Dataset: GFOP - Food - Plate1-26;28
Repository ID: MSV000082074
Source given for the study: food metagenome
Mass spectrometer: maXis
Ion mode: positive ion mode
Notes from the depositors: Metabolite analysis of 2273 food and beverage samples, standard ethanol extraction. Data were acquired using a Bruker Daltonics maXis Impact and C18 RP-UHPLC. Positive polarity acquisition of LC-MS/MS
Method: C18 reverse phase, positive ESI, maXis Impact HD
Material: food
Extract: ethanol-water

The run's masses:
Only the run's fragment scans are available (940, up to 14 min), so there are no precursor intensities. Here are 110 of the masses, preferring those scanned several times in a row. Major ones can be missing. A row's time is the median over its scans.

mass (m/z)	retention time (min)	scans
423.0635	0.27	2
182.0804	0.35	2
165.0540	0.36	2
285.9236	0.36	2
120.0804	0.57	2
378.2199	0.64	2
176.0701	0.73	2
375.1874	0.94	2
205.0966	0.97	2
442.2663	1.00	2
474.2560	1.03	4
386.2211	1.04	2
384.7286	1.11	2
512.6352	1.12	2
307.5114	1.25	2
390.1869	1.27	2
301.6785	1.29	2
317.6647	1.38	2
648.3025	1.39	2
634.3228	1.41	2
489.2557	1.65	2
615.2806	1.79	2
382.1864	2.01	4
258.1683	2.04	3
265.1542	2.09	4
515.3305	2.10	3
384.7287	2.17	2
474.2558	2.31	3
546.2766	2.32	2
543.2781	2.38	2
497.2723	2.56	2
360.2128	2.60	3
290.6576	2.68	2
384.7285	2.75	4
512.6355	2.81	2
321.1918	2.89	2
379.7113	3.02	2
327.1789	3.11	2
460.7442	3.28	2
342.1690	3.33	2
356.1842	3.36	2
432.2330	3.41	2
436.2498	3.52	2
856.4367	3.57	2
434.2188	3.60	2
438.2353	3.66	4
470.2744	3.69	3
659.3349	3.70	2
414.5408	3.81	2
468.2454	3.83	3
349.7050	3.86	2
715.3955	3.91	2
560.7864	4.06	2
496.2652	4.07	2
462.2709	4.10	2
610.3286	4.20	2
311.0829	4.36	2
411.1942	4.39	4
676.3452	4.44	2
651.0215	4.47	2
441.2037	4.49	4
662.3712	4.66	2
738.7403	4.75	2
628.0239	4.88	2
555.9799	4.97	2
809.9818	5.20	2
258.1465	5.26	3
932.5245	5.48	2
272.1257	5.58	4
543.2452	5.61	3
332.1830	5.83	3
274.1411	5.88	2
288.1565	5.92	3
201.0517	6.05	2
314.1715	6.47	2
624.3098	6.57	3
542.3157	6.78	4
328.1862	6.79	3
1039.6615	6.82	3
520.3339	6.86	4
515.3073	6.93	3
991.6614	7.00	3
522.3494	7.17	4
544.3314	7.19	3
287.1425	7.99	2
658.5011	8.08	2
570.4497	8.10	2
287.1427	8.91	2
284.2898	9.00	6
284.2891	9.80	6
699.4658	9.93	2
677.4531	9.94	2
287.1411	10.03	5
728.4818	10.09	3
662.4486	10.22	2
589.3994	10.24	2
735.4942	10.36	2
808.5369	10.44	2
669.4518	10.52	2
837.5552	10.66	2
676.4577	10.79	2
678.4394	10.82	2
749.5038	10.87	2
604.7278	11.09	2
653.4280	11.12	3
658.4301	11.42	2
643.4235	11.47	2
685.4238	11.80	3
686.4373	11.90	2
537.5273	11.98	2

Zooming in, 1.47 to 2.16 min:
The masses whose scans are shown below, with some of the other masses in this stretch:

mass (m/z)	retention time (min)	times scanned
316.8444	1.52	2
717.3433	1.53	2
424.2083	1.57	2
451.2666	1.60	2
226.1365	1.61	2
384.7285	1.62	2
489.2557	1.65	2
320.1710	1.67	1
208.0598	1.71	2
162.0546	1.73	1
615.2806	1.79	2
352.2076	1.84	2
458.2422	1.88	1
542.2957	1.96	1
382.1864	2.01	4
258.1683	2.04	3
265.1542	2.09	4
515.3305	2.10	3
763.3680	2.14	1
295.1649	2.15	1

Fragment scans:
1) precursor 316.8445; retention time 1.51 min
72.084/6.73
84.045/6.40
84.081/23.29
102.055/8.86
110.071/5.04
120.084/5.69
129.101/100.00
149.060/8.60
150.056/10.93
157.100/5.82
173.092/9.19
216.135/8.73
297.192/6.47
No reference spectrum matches. No formula scored well. Low-mass fragments fit 102.055 C4H8NO2+, 84.081 C5H10N+, 84.045 C4H6NO+.

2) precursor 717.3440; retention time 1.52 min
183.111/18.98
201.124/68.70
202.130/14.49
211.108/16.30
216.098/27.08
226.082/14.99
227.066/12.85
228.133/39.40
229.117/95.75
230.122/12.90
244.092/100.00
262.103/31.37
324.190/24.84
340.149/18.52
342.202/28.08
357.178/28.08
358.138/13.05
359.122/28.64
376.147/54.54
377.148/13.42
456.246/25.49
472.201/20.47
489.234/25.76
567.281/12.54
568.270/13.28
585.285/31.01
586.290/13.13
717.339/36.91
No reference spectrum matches. Formula candidates: C39H49N4O9+, score 0.18.

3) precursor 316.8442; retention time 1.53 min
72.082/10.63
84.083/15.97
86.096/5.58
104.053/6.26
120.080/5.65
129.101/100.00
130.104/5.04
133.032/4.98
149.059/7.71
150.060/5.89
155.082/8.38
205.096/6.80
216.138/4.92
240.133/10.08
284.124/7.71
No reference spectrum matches. No formula scored well. Low-mass fragments fit 86.096 C5H12N+.

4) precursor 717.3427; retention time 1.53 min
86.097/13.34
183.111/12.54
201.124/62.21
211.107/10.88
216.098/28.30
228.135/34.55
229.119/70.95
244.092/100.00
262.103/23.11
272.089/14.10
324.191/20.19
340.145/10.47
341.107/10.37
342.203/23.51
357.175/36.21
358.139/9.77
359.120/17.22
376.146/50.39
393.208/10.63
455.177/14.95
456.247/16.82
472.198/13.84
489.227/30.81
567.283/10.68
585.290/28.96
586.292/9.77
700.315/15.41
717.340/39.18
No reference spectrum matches. Formula candidates: C33H53N2O15+, score 0.16. Neutral losses: NH3 to 700.315. Low-mass fragments fit 86.097 C5H12N+.

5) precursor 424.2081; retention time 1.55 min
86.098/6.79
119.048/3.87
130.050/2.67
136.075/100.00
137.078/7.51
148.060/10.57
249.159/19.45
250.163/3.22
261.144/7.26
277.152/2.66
Ion C20H30N3O7+, likely [M+H]+ of C20H29N3O7; structure open.
Chance of each structure for C20H29N3O7 [M+H]+: Tyr-Leu-Glu, CC(C)CC(NC(=O)C(N)Cc1ccc(O)cc1)C(=O)NC(CCC(=O)O)C(=O)O (0.49) | Tyr-Ile-Glu, CCC(C)C(NC(=O)C(N)Cc1ccc(O)cc1)C(=O)NC(CCC(=O)O)C(=O)O (0.05) | other (0.46)
Peak formulas, by exact mass: m/z 86.098 C5H12N+ | m/z 136.075 C8H10NO+ | m/z 148.060 C5H10NO4+ | m/z 249.159 C14H21N2O2+ | m/z 261.144 C11H21N2O5+

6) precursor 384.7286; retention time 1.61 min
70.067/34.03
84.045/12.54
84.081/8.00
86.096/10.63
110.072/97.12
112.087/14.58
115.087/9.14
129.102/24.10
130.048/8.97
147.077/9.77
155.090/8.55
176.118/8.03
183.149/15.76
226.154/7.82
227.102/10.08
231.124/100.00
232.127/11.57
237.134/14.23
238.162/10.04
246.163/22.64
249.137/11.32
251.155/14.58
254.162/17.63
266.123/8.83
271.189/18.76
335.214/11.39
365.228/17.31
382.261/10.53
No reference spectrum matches. No formula scored well. Low-mass fragments fit 115.087 C5H11N2O+, 86.096 C5H12N+, 84.081 C5H10N+, 84.045 C4H6NO+.

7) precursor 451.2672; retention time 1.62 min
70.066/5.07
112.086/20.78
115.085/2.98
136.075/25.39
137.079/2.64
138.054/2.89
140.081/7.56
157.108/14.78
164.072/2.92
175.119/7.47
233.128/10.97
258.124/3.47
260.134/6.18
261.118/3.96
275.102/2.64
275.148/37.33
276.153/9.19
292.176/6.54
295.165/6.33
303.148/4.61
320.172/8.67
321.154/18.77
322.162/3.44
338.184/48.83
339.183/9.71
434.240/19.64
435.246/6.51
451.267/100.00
[M+H]+ of C21H34N6O5; a weak lead is Arg-Tyr-Ile, CCC(C)C(NC(=O)C(Cc1ccc(O)cc1)NC(=O)C(N)CCCN=C(N)N)C(=O)O or something close to it.
Peak formulas, by exact mass: m/z 70.066 C4H8N+ | m/z 112.086 C5H10N3+ | m/z 115.085 C5H11N2O+ | m/z 136.075 C8H10NO+ | m/z 138.054 C7H8NO2+ | m/z 140.081 C6H10N3O+ | m/z 157.108 C6H13N4O+ | m/z 175.119 C6H15N4O2+ | m/z 233.128 C13H17N2O2+ | m/z 258.124 C14H16N3O2+ | m/z 260.134 C9H18N5O4+ | m/z 261.118 C9H17N4O5+ | m/z 275.102 C14H15N2O4+ | m/z 275.148 C14H19N4O2+ | m/z 292.176 C14H22N5O2+ | m/z 295.165 C15H23N2O4+ | m/z 321.154 C15H21N4O4+ | m/z 322.162 C17H24NO5+ | m/z 339.183 C19H23N4O2+ | m/z 434.240 C21H32N5O5+ (loss of NH3) | m/z 451.267 C21H35N6O5+ precursor

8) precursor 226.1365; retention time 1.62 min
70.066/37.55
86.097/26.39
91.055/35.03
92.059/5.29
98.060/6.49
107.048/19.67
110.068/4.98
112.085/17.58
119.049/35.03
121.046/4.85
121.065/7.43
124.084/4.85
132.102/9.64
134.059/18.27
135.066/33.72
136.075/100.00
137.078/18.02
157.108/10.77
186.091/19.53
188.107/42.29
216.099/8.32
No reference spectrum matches. No formula scored well. Low-mass fragments fit 91.055 C7H7+, 86.097 C5H12N+, 70.066 C4H8N+.

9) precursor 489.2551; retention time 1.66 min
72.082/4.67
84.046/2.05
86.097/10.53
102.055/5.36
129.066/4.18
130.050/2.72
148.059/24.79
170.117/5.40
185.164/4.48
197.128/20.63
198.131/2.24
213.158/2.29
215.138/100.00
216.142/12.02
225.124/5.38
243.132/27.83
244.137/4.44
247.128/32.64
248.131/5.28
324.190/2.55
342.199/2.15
Composition C21H37N4O9+; not identified further. Likely class: Polypeptides.
Peak formulas, by exact mass: m/z 86.097 C5H12N+ | m/z 102.055 C4H8NO2+ | m/z 129.066 C5H9N2O2+ | m/z 148.059 C5H10NO4+ | m/z 170.117 C9H16NO2+ | m/z 185.164 C10H21N2O+ | m/z 197.128 C10H17N2O2+ | m/z 215.138 C10H19N2O3+ | m/z 225.124 C11H17N2O3+ | m/z 243.132 C11H19N2O4+ | m/z 247.128 C10H19N2O5+

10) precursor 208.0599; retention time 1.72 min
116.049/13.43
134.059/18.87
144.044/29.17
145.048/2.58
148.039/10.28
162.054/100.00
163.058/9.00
Ion C10H10NO4+, likely [M+H]+ of C10H9NO4; structure open. Likely class: Indoles and derivatives.
Chance of each structure for C10H9NO4 [M+H]+: 2-(7-hydroxy-2-oxo-1,3-dihydroindol-3-yl)acetic acid, O=C(O)CC1C(=O)Nc2c(O)cccc21 (0.14) | 2-(6-hydroxy-2-oxo-1,3-dihydroindol-3-yl)acetic acid, O=C(O)CC1C(=O)Nc2cc(O)ccc21 (0.05) | 2-(5-hydroxy-2-oxo-1,3-dihydroindol-3-yl)acetic acid, O=C(O)CC1C(=O)Nc2ccc(O)cc21 (in silico) (0.03) | other (0.78)
Peak formulas, by exact mass: m/z 116.049 C8H6N+ (loss of C2H4O4) | m/z 134.059 C8H8NO+ (loss of C2H2O3) | m/z 144.044 C9H6NO+ (loss of CH2O2 + H2O) | m/z 148.039 C8H6NO2+ (loss of C2H4O2) | m/z 162.054 C9H8NO2+ (loss of CH2O2)

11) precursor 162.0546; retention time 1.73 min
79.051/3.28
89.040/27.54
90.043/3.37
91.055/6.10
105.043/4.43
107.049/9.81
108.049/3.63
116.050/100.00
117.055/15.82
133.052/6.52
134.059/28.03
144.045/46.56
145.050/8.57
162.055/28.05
Composition C9H8NO2+; not identified further. Likely class: Quinolines and derivatives. May be an in-source fragment.
Peak formulas, by exact mass: m/z 107.049 C7H7O+ (loss of C2HNO) | m/z 116.050 C8H6N+ (loss of CH2O2) | m/z 134.059 C8H8NO+ (loss of CO) | m/z 144.045 C9H6NO+ (loss of H2O) | m/z 162.055 C9H8NO2+ precursor

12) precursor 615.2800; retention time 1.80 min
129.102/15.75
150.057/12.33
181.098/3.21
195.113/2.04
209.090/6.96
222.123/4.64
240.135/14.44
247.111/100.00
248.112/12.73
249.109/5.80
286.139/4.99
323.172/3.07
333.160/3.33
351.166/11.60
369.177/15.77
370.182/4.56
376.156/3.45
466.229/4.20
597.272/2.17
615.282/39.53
Ion C26H43N6O9S+, likely [M+H]+ of C26H42N6O9S; structure open. Likely class: Polypeptides.
Chance of each structure for C26H42N6O9S [M+H]+: CSCCC(NC(=O)C1CCCN1C(=O)C(CCC(=O)O)NC(=O)C(CCCCN)NC(=O)C1CCC(=O)N1)C(=O)O (in silico) (0.21) | other (0.79)
Peak formulas, by exact mass: m/z 129.102 C6H13N2O+ | m/z 150.057 C5H12NO2S+ | m/z 209.090 C10H13N2O3+ | m/z 222.123 C11H16N3O2+ | m/z 615.282 C26H43N6O9S+ precursor

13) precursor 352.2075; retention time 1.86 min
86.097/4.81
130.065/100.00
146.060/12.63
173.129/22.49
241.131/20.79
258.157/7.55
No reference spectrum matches. Formula candidates: C14H30N3O7+, score 0.42. Low-mass fragments fit 130.065 C9H8N+.

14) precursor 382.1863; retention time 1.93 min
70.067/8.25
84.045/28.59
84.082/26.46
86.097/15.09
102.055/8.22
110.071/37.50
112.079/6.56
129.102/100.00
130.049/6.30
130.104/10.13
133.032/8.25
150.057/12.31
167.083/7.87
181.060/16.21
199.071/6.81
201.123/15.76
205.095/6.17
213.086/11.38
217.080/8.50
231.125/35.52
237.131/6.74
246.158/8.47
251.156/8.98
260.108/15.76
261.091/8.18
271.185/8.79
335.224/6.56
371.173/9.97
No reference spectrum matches. No formula scored well. Low-mass fragments fit 102.055 C4H8NO2+, 86.097 C5H12N+, 84.082 C5H10N+, 84.045 C4H6NO+.

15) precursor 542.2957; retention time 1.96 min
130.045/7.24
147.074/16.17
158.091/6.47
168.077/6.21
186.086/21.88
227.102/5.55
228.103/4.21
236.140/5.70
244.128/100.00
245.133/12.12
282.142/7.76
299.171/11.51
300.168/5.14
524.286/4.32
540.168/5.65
Ion C23H40N7O8+, likely [M+H]+ of C23H39N7O8; structure open. Likely class: Polypeptides.
Chance of each structure for C23H39N7O8 [M+H]+: CC(C)CC(NC(=O)CNC(=O)C(N)CCC(N)=O)C(=O)N1CCCC1C(=O)NC(CCC(N)=O)C(=O)O (in silico) (0.10) | CCC(C)C(NC(=O)CNC(=O)C(N)CCC(N)=O)C(=O)N1CCCC1C(=O)NC(CCC(N)=O)C(=O)O (in silico) (0.03) | other (0.87)
Peak formulas, by exact mass: m/z 158.091 C6H12N3O2+ | m/z 186.086 C7H12N3O3+

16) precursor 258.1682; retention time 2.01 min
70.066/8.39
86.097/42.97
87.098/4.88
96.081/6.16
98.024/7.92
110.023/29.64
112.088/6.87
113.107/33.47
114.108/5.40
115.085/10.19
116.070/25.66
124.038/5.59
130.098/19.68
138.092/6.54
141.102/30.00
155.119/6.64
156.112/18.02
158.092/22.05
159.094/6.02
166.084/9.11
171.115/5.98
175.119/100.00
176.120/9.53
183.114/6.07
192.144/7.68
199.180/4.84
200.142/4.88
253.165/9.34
Ion formula probably C13H24NO4+. This spectrum alone may not be enough to confirm it.

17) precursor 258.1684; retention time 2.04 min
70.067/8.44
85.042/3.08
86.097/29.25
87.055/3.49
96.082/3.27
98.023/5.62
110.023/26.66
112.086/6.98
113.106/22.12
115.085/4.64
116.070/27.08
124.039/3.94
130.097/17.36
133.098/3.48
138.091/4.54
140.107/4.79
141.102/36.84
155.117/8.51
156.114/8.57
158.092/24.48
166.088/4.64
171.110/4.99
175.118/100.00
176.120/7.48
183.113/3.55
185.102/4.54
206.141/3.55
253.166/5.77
Ion formula probably C13H24NO4+. This spectrum alone may not be enough to confirm it.
Chance of each structure for C13H23NO4 [M+H]+: 4-oxo-4-(2,2,6,6-tetramethylpiperidin-4-yl)oxybutanoic acid, CC1(C)CC(OC(=O)CCC(=O)O)CC(C)(C)N1 (0.26) | other (0.74)
Peak formulas, by exact mass: m/z 86.097 C5H12N+ | m/z 98.023 C4H4NO2+ | m/z 110.023 C5H4NO2+ | m/z 116.070 C5H10NO2+ | m/z 138.091 C8H12NO+ | m/z 140.107 C8H14NO+

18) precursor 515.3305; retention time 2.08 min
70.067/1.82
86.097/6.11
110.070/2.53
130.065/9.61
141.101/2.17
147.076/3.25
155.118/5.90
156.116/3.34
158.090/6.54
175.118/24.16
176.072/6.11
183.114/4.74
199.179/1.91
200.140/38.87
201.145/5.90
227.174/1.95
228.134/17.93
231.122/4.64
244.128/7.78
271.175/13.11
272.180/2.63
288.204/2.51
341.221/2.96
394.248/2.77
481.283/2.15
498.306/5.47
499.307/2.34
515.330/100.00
Ion C22H43N8O6+, likely [M+H]+ of C22H42N8O6; structure open. Likely class: Polypeptides.
Peak formulas, by exact mass: m/z 86.097 C5H12N+ | m/z 110.070 C5H8N3+ | m/z 130.065 C9H8N+ | m/z 141.101 C7H13N2O+ | m/z 147.076 C5H11N2O3+ | m/z 155.118 C8H15N2O+ | m/z 175.118 C6H15N4O2+ | m/z 183.114 C9H15N2O2+ | m/z 199.179 C11H23N2O+ | m/z 227.174 C12H23N2O2+ | m/z 228.134 C10H18N3O3+ | m/z 271.175 C12H23N4O3+ | m/z 481.283 C21H37N8O5+ | m/z 515.330 C22H43N8O6+ precursor

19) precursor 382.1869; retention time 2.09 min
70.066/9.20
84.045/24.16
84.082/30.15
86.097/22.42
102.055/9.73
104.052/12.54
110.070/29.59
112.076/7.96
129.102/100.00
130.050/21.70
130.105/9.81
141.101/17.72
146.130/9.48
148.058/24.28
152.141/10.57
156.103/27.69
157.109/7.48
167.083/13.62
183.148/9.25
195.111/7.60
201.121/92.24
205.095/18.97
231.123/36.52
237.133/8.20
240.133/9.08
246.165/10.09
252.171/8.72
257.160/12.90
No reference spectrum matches. No formula scored well. Low-mass fragments fit 130.050 C5H8NO3+, 102.055 C4H8NO2+, 86.097 C5H12N+, 84.082 C5H10N+, 84.045 C4H6NO+, 70.066 C4H8N+.

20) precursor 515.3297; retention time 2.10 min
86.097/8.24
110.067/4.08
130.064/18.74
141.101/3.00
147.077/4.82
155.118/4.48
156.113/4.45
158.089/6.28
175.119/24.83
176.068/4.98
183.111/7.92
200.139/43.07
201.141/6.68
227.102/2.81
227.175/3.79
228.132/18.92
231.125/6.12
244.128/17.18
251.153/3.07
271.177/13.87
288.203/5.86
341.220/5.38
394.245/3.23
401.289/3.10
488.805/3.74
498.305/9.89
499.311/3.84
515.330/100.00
Ion C22H43N8O6+, likely [M+H]+ of C22H42N8O6; structure open. Likely class: Polypeptides.
Peak formulas, by exact mass: m/z 86.097 C5H12N+ | m/z 130.064 C9H8N+ | m/z 147.077 C5H11N2O3+ | m/z 155.118 C8H15N2O+ | m/z 156.113 C7H14N3O+ | m/z 175.119 C6H15N4O2+ | m/z 183.111 C9H15N2O2+ | m/z 200.139 C9H18N3O2+ | m/z 227.175 C12H23N2O2+ | m/z 251.153 C17H19N2+ | m/z 394.245 C19H32N5O4+ | m/z 498.305 C22H40N7O6+ (loss of NH3) | m/z 515.330 C22H43N8O6+ precursor

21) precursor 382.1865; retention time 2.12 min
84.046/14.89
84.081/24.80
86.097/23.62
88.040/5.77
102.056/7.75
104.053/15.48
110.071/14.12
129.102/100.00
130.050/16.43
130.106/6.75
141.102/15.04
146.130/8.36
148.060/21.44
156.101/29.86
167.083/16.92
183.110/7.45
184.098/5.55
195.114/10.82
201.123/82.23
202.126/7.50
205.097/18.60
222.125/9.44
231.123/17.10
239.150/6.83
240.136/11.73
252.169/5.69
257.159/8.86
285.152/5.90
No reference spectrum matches. No formula scored well. Low-mass fragments fit 102.056 C4H8NO2+, 88.040 C3H6NO2+, 86.097 C5H12N+, 84.081 C5H10N+.

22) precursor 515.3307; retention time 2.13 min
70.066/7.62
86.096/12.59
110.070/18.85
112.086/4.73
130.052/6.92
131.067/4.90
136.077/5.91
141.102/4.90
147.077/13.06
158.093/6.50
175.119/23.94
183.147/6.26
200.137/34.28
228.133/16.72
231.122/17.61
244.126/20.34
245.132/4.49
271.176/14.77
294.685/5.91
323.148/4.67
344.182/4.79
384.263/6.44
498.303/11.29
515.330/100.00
Ion C22H43N8O6+, likely [M+H]+ of C22H42N8O6; structure open.
Peak formulas, by exact mass: m/z 86.096 C5H12N+ | m/z 110.070 C5H8N3+ | m/z 112.086 C5H10N3+ | m/z 141.102 C7H13N2O+ | m/z 147.077 C5H11N2O3+ | m/z 175.119 C6H15N4O2+ | m/z 183.147 C10H19N2O+ | m/z 228.133 C10H18N3O3+ | m/z 271.176 C12H23N4O3+ | m/z 498.303 C22H40N7O6+ (loss of NH3) | m/z 515.330 C22H43N8O6+ precursor

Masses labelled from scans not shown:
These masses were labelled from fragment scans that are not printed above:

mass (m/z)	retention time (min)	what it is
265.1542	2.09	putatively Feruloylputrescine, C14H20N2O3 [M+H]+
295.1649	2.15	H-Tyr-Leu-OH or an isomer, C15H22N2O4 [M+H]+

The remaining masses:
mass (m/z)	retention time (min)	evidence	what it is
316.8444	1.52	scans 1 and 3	unknown
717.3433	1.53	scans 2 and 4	unknown
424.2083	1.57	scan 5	probably C20H29N3O7 [M+H]+
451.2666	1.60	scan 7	tentatively Arg-Tyr-Ile or an isomer, C21H34N6O5 [M+H]+
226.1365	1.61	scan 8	unknown
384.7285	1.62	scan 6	unknown
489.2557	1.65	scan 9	C21H37N4O9+
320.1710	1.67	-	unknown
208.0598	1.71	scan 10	probably C10H9NO4 [M+H]+
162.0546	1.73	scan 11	C9H8NO2+
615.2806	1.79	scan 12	probably C26H42N6O9S [M+H]+
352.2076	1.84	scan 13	unknown
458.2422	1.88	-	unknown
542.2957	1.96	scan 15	probably C23H39N7O8 [M+H]+
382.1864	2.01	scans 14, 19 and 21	unknown
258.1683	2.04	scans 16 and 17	tentatively C13H24NO4+
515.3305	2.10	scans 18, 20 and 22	probably C22H42N8O6 [M+H]+
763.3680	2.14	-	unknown